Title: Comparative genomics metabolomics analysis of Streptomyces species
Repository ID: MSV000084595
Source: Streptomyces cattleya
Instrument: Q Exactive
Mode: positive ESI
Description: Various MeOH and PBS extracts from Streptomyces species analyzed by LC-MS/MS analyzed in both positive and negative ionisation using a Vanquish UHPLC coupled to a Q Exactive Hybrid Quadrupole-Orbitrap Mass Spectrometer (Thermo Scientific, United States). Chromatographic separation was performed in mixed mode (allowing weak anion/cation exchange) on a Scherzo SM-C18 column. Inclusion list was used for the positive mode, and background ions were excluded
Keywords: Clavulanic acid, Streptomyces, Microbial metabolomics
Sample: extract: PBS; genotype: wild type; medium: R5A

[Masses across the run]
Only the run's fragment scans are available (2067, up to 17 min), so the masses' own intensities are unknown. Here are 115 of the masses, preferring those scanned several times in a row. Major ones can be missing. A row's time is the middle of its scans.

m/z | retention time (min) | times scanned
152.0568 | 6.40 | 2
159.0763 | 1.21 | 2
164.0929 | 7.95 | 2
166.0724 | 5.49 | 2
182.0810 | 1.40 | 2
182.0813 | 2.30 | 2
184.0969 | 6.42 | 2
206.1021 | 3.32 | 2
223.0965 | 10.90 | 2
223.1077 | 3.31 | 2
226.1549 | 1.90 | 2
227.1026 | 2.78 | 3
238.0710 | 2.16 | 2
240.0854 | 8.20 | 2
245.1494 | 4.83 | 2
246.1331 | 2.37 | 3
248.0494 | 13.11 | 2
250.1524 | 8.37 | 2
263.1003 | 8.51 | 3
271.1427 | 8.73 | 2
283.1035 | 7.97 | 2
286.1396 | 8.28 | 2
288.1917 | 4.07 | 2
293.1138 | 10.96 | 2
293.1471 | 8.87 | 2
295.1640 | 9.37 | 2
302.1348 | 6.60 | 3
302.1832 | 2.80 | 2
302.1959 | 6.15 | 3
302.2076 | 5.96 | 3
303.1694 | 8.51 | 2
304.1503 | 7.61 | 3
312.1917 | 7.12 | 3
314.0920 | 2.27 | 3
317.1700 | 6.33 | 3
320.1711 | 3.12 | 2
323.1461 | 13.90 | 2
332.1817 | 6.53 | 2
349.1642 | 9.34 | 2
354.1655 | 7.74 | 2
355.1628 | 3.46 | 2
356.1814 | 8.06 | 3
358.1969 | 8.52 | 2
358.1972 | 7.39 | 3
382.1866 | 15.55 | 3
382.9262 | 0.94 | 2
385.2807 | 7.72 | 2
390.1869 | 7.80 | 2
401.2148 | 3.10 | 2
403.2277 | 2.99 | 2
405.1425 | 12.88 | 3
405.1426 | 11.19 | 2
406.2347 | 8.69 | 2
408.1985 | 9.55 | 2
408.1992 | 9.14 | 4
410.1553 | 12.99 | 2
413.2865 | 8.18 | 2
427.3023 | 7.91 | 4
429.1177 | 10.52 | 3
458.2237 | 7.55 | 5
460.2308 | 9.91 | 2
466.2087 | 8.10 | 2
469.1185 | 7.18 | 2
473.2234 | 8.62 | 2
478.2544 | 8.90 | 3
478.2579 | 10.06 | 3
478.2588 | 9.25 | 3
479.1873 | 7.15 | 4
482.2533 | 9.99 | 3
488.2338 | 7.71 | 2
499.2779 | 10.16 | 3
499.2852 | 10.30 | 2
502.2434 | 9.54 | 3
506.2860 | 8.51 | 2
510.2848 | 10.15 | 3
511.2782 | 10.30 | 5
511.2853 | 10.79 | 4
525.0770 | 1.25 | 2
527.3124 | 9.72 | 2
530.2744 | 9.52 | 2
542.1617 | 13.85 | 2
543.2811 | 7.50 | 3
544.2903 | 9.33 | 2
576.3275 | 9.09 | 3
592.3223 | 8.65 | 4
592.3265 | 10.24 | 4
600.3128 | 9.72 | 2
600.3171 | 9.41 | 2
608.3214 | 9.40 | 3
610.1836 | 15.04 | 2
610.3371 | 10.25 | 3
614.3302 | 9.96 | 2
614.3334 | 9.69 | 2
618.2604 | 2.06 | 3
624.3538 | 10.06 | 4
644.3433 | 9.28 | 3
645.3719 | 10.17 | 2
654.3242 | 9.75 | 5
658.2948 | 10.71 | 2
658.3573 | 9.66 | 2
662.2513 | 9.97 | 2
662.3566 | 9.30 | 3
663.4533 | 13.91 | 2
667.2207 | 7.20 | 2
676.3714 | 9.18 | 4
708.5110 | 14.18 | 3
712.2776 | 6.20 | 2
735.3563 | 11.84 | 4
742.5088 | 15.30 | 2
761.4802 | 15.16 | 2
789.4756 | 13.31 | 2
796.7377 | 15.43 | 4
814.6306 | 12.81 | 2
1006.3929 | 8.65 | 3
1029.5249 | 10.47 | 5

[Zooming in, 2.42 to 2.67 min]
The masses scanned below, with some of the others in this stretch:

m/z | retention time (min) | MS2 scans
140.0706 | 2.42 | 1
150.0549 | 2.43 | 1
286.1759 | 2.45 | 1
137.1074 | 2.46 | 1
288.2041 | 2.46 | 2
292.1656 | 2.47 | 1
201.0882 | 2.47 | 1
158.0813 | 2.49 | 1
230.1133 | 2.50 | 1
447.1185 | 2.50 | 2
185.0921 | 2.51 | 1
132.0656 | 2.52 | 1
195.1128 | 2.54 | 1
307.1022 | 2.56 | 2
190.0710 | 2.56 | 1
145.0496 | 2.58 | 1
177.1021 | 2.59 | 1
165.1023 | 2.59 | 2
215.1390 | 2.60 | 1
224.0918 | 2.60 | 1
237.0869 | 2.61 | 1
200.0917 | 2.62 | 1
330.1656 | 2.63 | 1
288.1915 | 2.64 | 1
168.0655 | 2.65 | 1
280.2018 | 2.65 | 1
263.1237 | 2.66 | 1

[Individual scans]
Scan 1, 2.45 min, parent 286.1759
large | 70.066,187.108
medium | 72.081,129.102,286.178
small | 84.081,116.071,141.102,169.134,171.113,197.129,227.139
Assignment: Likely formula C13H23N3O4 ([M+H]+, ion C13H24N3O4+).
Peak assignments: 70.066: C4H8N+; 72.081: C4H10N+; 84.081: C5H10N+; 116.071: C5H10NO2+; 129.102: C6H13N2O+; 141.102: C7H13N2O+; 169.134: C9H17N2O+; 171.113: C8H15N2O2+; 187.108: C8H15N2O3+; 197.129: C10H17N2O2+; 227.139: C11H19N2O3+; 286.178: precursor

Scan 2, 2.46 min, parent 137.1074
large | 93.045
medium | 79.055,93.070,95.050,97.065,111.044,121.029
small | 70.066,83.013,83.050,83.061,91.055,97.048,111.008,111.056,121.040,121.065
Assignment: Best ion formula, uncertain: C8H13N2+.
Peak assignments: 70.066: C4H8N+; 79.055: C6H7+; 83.061: C4H7N2+; 91.055: C7H7+; 93.045: C5H5N2+; 93.070: C7H9+

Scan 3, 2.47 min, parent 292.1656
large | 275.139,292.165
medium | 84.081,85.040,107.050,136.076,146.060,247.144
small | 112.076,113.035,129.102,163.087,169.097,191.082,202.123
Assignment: Composition C15H22N3O3+; not identified further. Likely class: Carboxylic acids and derivatives.
Peak assignments: 84.081: C5H10N+; 85.040: C3H5N2O+; 107.050: C7H7O+; 112.076: C6H10NO+; 113.035: C4H5N2O2+; 129.102: C6H13N2O+; 136.076: C8H10NO+; 146.060: C9H8NO+; 163.087: C9H11N2O+; 169.097: C8H13N2O2+; 191.082: C10H11N2O2+; 202.123: C13H16NO+; 247.144: C14H19N2O2+; 275.139: C15H19N2O3+; 292.165: precursor

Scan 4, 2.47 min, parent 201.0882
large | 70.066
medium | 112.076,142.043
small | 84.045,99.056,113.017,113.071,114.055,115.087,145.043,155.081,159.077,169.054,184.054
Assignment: Best ion formula, uncertain: C9H9N6+. May be an in-source fragment.

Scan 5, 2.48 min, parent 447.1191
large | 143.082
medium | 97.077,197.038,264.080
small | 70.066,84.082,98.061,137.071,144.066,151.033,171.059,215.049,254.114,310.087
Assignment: Tentatively Cephamycin C, COC1(NC(=O)CCCC(N)C(=O)O)C(=O)N2C(C(=O)O)=C(COC(N)=O)CSC21 (C16H22N4O9S, [M+H]+).
Structure candidates for C16H22N4O9S [M+H]+, most likely first: Cephamycin C, COC1(NC(=O)CCCC(N)C(=O)O)C(=O)N2C(C(=O)O)=C(COC(N)=O)CSC21 (0.67); other (0.33)
Peak assignments: 70.066: C4H8N+; 84.082: C5H10N+; 97.077: C5H9N2+; 98.061: C5H8NO+; 137.071: C7H9N2O+; 143.082: C6H11N2O2+; 144.066: C6H10NO3+; 151.033: C7H7N2S+; 171.059: C7H11N2OS+; 254.114: C11H16N3O4+; 264.080: C12H14N3O2S+; 310.087: C13H16N3O4S+

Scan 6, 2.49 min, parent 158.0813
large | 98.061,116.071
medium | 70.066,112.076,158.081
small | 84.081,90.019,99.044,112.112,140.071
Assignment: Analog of N-acetyl-dl-glutamic acid (CC(=O)NC(CCC(=O)O)C(=O)O); mass difference -31.9898, -O2. Likely C7H11NO3, observed as [M+H]+. Most simply two oxygens fewer, position undetermined. Treat the relationship as a lead only.
Peak assignments: 70.066: C4H8N+; 84.081: C5H10N+; 98.061: C5H8NO+; 112.076: C6H10NO+; 116.071: C5H10NO2+; 140.071: C7H10NO2+; 158.081: precursor

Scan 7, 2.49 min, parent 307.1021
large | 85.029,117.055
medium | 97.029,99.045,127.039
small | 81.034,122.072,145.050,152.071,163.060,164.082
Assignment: Composition C12H19O9+; not identified further.
Peak assignments: 81.034: C5H5O+; 85.029: C4H5O2+; 97.029: C5H5O2+; 99.045: C5H7O2+; 117.055: C5H9O3+; 127.039: C6H7O3+; 145.050: C6H9O4+; 163.060: C6H11O5+

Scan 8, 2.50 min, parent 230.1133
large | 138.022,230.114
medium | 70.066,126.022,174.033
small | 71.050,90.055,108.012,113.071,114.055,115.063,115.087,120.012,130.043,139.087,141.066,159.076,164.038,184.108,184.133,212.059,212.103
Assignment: Composition C9H16N3O4+; not identified further. This scan alone may not settle the call.

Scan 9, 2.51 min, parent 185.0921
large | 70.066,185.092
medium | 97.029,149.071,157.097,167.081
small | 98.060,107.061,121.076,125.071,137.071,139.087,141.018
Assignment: Composition C8H13N2O3+; not identified further.
Peak assignments: 70.066: C4H8N+; 97.029: C5H5O2+; 98.060: C5H8NO+; 107.061: C6H7N2+; 121.076: C7H9N2+; 125.071: C6H9N2O+; 137.071: C7H9N2O+; 139.087: C7H11N2O+; 149.071: C8H9N2O+; 157.097: C7H13N2O2+; 167.081: C8H11N2O2+; 185.092: precursor

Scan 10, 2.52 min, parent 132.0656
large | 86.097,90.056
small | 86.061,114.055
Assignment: Likely formula C5H9NO3 ([M+H]+, ion C5H10NO3+). Some main peaks are unassigned, so the spectrum may be mixed.

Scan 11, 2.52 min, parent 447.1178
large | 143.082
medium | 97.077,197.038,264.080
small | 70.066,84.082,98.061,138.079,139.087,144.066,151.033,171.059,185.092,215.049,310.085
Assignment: Tentatively Cephamycin C, COC1(NC(=O)CCCC(N)C(=O)O)C(=O)N2C(C(=O)O)=C(COC(N)=O)CSC21 (C16H22N4O9S, [M+H]+).
Structure candidates for C16H22N4O9S [M+H]+, most likely first: Cephamycin C, COC1(NC(=O)CCCC(N)C(=O)O)C(=O)N2C(C(=O)O)=C(COC(N)=O)CSC21 (0.68); other (0.32)
Peak assignments: 70.066: C4H8N+; 84.082: C5H10N+; 97.077: C5H9N2+; 98.061: C5H8NO+; 139.087: C7H11N2O+; 143.082: C6H11N2O2+; 144.066: C6H10NO3+; 151.033: C7H7N2S+; 171.059: C7H11N2OS+; 185.092: C8H13N2O3+; 264.080: C12H14N3O2S+

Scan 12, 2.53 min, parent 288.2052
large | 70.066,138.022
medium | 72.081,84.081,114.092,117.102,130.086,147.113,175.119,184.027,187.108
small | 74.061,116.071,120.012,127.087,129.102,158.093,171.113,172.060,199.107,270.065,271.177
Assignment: By mass alone: 129.102 C6H13N2O+, 127.087 C6H11N2O+, 117.102 C5H13N2O+, 114.092 C6H12NO+, 84.081 C5H10N+, 72.081 C4H10N+, 70.066 C4H8N+. Commonly read as 84.081 (lysine or pipecolate immonium), 70.066 (proline immonium), though other structures fit.

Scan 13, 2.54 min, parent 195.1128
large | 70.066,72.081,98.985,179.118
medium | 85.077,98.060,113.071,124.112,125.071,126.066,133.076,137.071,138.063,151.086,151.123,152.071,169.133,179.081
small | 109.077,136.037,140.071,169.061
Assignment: Likely formula C10H14N2O2 ([M+H]+, ion C10H15N2O2+).
Peak assignments: 70.066: C4H8N+; 72.081: C4H10N+; 85.077: C4H9N2+; 98.060: C5H8NO+; 109.077: C6H9N2+; 113.071: C5H9N2O+; 124.112: C8H14N+; 125.071: C6H9N2O+; 133.076: C8H9N2+; 137.071: C7H9N2O+; 140.071: C7H10NO2+; 151.086: C8H11N2O+; 151.123: C9H15N2+; 152.071: C8H10NO2+; 179.081: C9H11N2O2+

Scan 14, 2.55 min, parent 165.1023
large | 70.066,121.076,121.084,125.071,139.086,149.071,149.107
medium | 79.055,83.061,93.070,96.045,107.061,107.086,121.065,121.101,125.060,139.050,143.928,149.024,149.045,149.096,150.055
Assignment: Composition C9H13N2O+; not identified further.
Peak assignments: 70.066: C4H8N+; 79.055: C6H7+; 83.061: C4H7N2+; 93.070: C7H9+; 96.045: C5H6NO+; 107.061: C6H7N2+; 107.086: C8H11+; 121.065: C8H9O+; 121.076: C7H9N2+; 125.071: C6H9N2O+; 139.086: C7H11N2O+; 149.071: C8H9N2O+

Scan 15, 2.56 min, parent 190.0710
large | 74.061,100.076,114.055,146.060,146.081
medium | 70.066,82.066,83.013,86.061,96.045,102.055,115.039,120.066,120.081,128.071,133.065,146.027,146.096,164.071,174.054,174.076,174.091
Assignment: Likely formula C7H11NO5 ([M+H]+, ion C7H12NO5+).
Structure candidates for C7H11NO5 [M+H]+, most likely first: CC(=O)C(=O)NC(C(=O)O)C(C)O (in silico) (0.11); other (0.89)
Peak assignments: 70.066: C4H8N+; 74.061: C3H8NO+; 82.066: C5H8N+; 83.013: C4H3O2+; 86.061: C4H8NO+; 96.045: C5H6NO+; 100.076: C5H10NO+; 102.055: C4H8NO2+; 114.055: C5H8NO2+; 115.039: C5H7O3+; 120.066: C4H10NO3+; 128.071: C6H10NO2+; 146.081: C6H12NO3+

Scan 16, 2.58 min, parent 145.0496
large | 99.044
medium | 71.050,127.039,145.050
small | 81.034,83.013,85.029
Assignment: Composition C6H9O4+; not identified further.
Peak assignments: 71.050: C4H7O+; 81.034: C5H5O+; 83.013: C4H3O2+; 85.029: C4H5O2+; 99.044: C5H7O2+; 127.039: C6H7O3+; 145.050: precursor

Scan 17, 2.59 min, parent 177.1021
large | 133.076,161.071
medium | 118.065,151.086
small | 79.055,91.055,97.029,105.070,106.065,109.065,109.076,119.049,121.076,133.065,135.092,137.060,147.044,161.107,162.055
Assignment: Best ion formula, uncertain: C10H13N2O+.
Peak assignments: 79.055: C6H7+; 91.055: C7H7+; 105.070: C8H9+; 106.065: C7H8N+; 109.065: C7H9O+; 109.076: C6H9N2+; 118.065: C8H8N+; 119.049: C8H7O+; 121.076: C7H9N2+; 133.065: C9H9O+; 133.076: C8H9N2+; 135.092: C8H11N2+; 161.071: C9H9N2O+

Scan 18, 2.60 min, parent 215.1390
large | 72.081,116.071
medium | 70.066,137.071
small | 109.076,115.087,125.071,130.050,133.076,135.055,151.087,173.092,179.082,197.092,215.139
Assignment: Likely formula C10H18N2O3 ([M+H]+, ion C10H19N2O3+). Likely class: Carboxylic acids and derivatives.
Peak assignments: 70.066: C4H8N+; 72.081: C4H10N+; 109.076: C6H9N2+; 115.087: C5H11N2O+; 116.071: C5H10NO2+; 125.071: C6H9N2O+; 130.050: C5H8NO3+; 133.076: C8H9N2+; 135.055: C7H7N2O+; 137.071: C7H9N2O+; 151.087: C8H11N2O+; 173.092: C7H13N2O3+; 215.139: precursor

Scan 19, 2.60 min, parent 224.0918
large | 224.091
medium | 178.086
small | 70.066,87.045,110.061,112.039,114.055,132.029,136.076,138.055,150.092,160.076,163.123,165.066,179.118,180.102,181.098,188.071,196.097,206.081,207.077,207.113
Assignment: Likely formula C11H13NO4 ([M+H]+, ion C11H14NO4+).
Peak assignments: 70.066: C4H8N+; 87.045: C4H7O2+; 110.061: C6H8NO+; 112.039: C5H6NO2+; 114.055: C5H8NO2+; 132.029: C4H6NO4+; 136.076: C8H10NO+; 138.055: C7H8NO2+; 150.092: C9H12NO+; 160.076: C10H10NO+; 178.086: C10H12NO2+; 180.102: C10H14NO2+; 188.071: C11H10NO2+; 196.097: C10H14NO3+; 206.081: C11H12NO3+; 224.091: precursor

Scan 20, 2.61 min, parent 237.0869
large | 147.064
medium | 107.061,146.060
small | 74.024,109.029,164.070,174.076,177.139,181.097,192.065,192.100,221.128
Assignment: Best ion formula, uncertain: C11H13N2O4+. This scan alone may not settle the call. Some main peaks are unassigned, so the spectrum may be mixed.

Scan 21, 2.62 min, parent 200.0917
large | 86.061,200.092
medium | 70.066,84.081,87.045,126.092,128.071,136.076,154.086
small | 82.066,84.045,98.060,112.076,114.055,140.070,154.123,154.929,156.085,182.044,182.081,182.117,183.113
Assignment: Composition C9H14NO4+; not identified further.
Peak assignments: 70.066: C4H8N+; 82.066: C5H8N+; 84.045: C4H6NO+; 84.081: C5H10N+; 86.061: C4H8NO+; 87.045: C4H7O2+; 98.060: C5H8NO+; 112.076: C6H10NO+; 114.055: C5H8NO2+; 126.092: C7H12NO+; 128.071: C6H10NO2+; 136.076: C8H10NO+; 140.070: C7H10NO2+; 154.086: C8H12NO2+; 182.081: C9H12NO3+; 200.092: precursor

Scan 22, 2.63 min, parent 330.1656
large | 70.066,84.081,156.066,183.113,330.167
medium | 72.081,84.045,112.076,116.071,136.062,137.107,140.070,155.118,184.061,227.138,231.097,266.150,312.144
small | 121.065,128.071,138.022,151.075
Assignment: Best ion formula, uncertain: C14H24N3O6+.
Peak assignments: 70.066: C4H8N+; 72.081: C4H10N+; 84.045: C4H6NO+; 84.081: C5H10N+; 112.076: C6H10NO+; 116.071: C5H10NO2+; 121.065: C8H9O+; 128.071: C6H10NO2+; 137.107: C8H13N2+; 140.070: C7H10NO2+; 151.075: C9H11O2+; 155.118: C8H15N2O+; 156.066: C7H10NO3+; 183.113: C9H15N2O2+; 184.061: C8H10NO4+; 231.097: C9H15N2O5+; 266.150: C13H20N3O3+; 330.167: precursor

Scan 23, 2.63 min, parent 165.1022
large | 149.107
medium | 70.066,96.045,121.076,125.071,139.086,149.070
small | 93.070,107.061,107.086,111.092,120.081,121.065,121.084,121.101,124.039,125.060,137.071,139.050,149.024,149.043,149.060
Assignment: Best ion formula, uncertain: C9H13N2O+.
Peak assignments: 70.066: C4H8N+; 93.070: C7H9+; 96.045: C5H6NO+; 107.061: C6H7N2+; 107.086: C8H11+; 111.092: C6H11N2+; 120.081: C8H10N+; 121.065: C8H9O+; 121.076: C7H9N2+; 125.071: C6H9N2O+; 137.071: C7H9N2O+; 139.086: C7H11N2O+; 149.070: C8H9N2O+

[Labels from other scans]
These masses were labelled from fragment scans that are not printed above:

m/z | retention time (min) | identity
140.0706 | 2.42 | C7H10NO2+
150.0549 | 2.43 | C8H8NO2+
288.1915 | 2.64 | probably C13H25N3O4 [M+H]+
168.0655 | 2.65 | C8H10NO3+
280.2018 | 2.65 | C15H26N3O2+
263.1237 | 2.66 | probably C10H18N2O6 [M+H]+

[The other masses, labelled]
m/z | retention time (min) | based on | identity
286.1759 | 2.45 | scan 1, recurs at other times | probably C13H23N3O4 [M+H]+ (perhaps background, or a peak's tail)
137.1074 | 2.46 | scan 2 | tentatively C8H13N2+
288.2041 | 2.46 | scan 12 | unlabelled
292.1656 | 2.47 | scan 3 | C15H22N3O3+
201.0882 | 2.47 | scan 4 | tentatively C9H9N6+
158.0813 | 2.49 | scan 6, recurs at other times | probably C7H11NO3 [M+H]+ (perhaps background, or a peak's tail)
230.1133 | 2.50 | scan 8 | probably C9H16N3O4+
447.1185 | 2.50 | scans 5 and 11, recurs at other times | tentatively Cephamycin C, C16H22N4O9S [M+H]+ (perhaps background, or a peak's tail)
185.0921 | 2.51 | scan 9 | C8H13N2O3+
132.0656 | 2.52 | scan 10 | probably C5H9NO3 [M+H]+ (the spectrum may be mixed)
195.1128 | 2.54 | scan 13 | probably C10H14N2O2 [M+H]+
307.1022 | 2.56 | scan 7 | C12H19O9+
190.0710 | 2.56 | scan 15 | probably C7H11NO5 [M+H]+
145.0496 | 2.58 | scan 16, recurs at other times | C6H9O4+ (perhaps background, or a peak's tail)
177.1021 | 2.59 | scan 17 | tentatively C10H13N2O+
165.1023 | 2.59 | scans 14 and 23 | C9H13N2O+
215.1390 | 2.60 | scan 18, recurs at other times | probably C10H18N2O3 [M+H]+ (perhaps background, or a peak's tail)
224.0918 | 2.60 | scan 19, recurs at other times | probably C11H13NO4 [M+H]+ (perhaps background, or a peak's tail)
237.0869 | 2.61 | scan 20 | tentatively C11H13N2O4+ (the spectrum may be mixed)
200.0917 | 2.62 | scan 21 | C9H14NO4+
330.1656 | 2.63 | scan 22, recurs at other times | tentatively C14H24N3O6+ (perhaps background, or a peak's tail)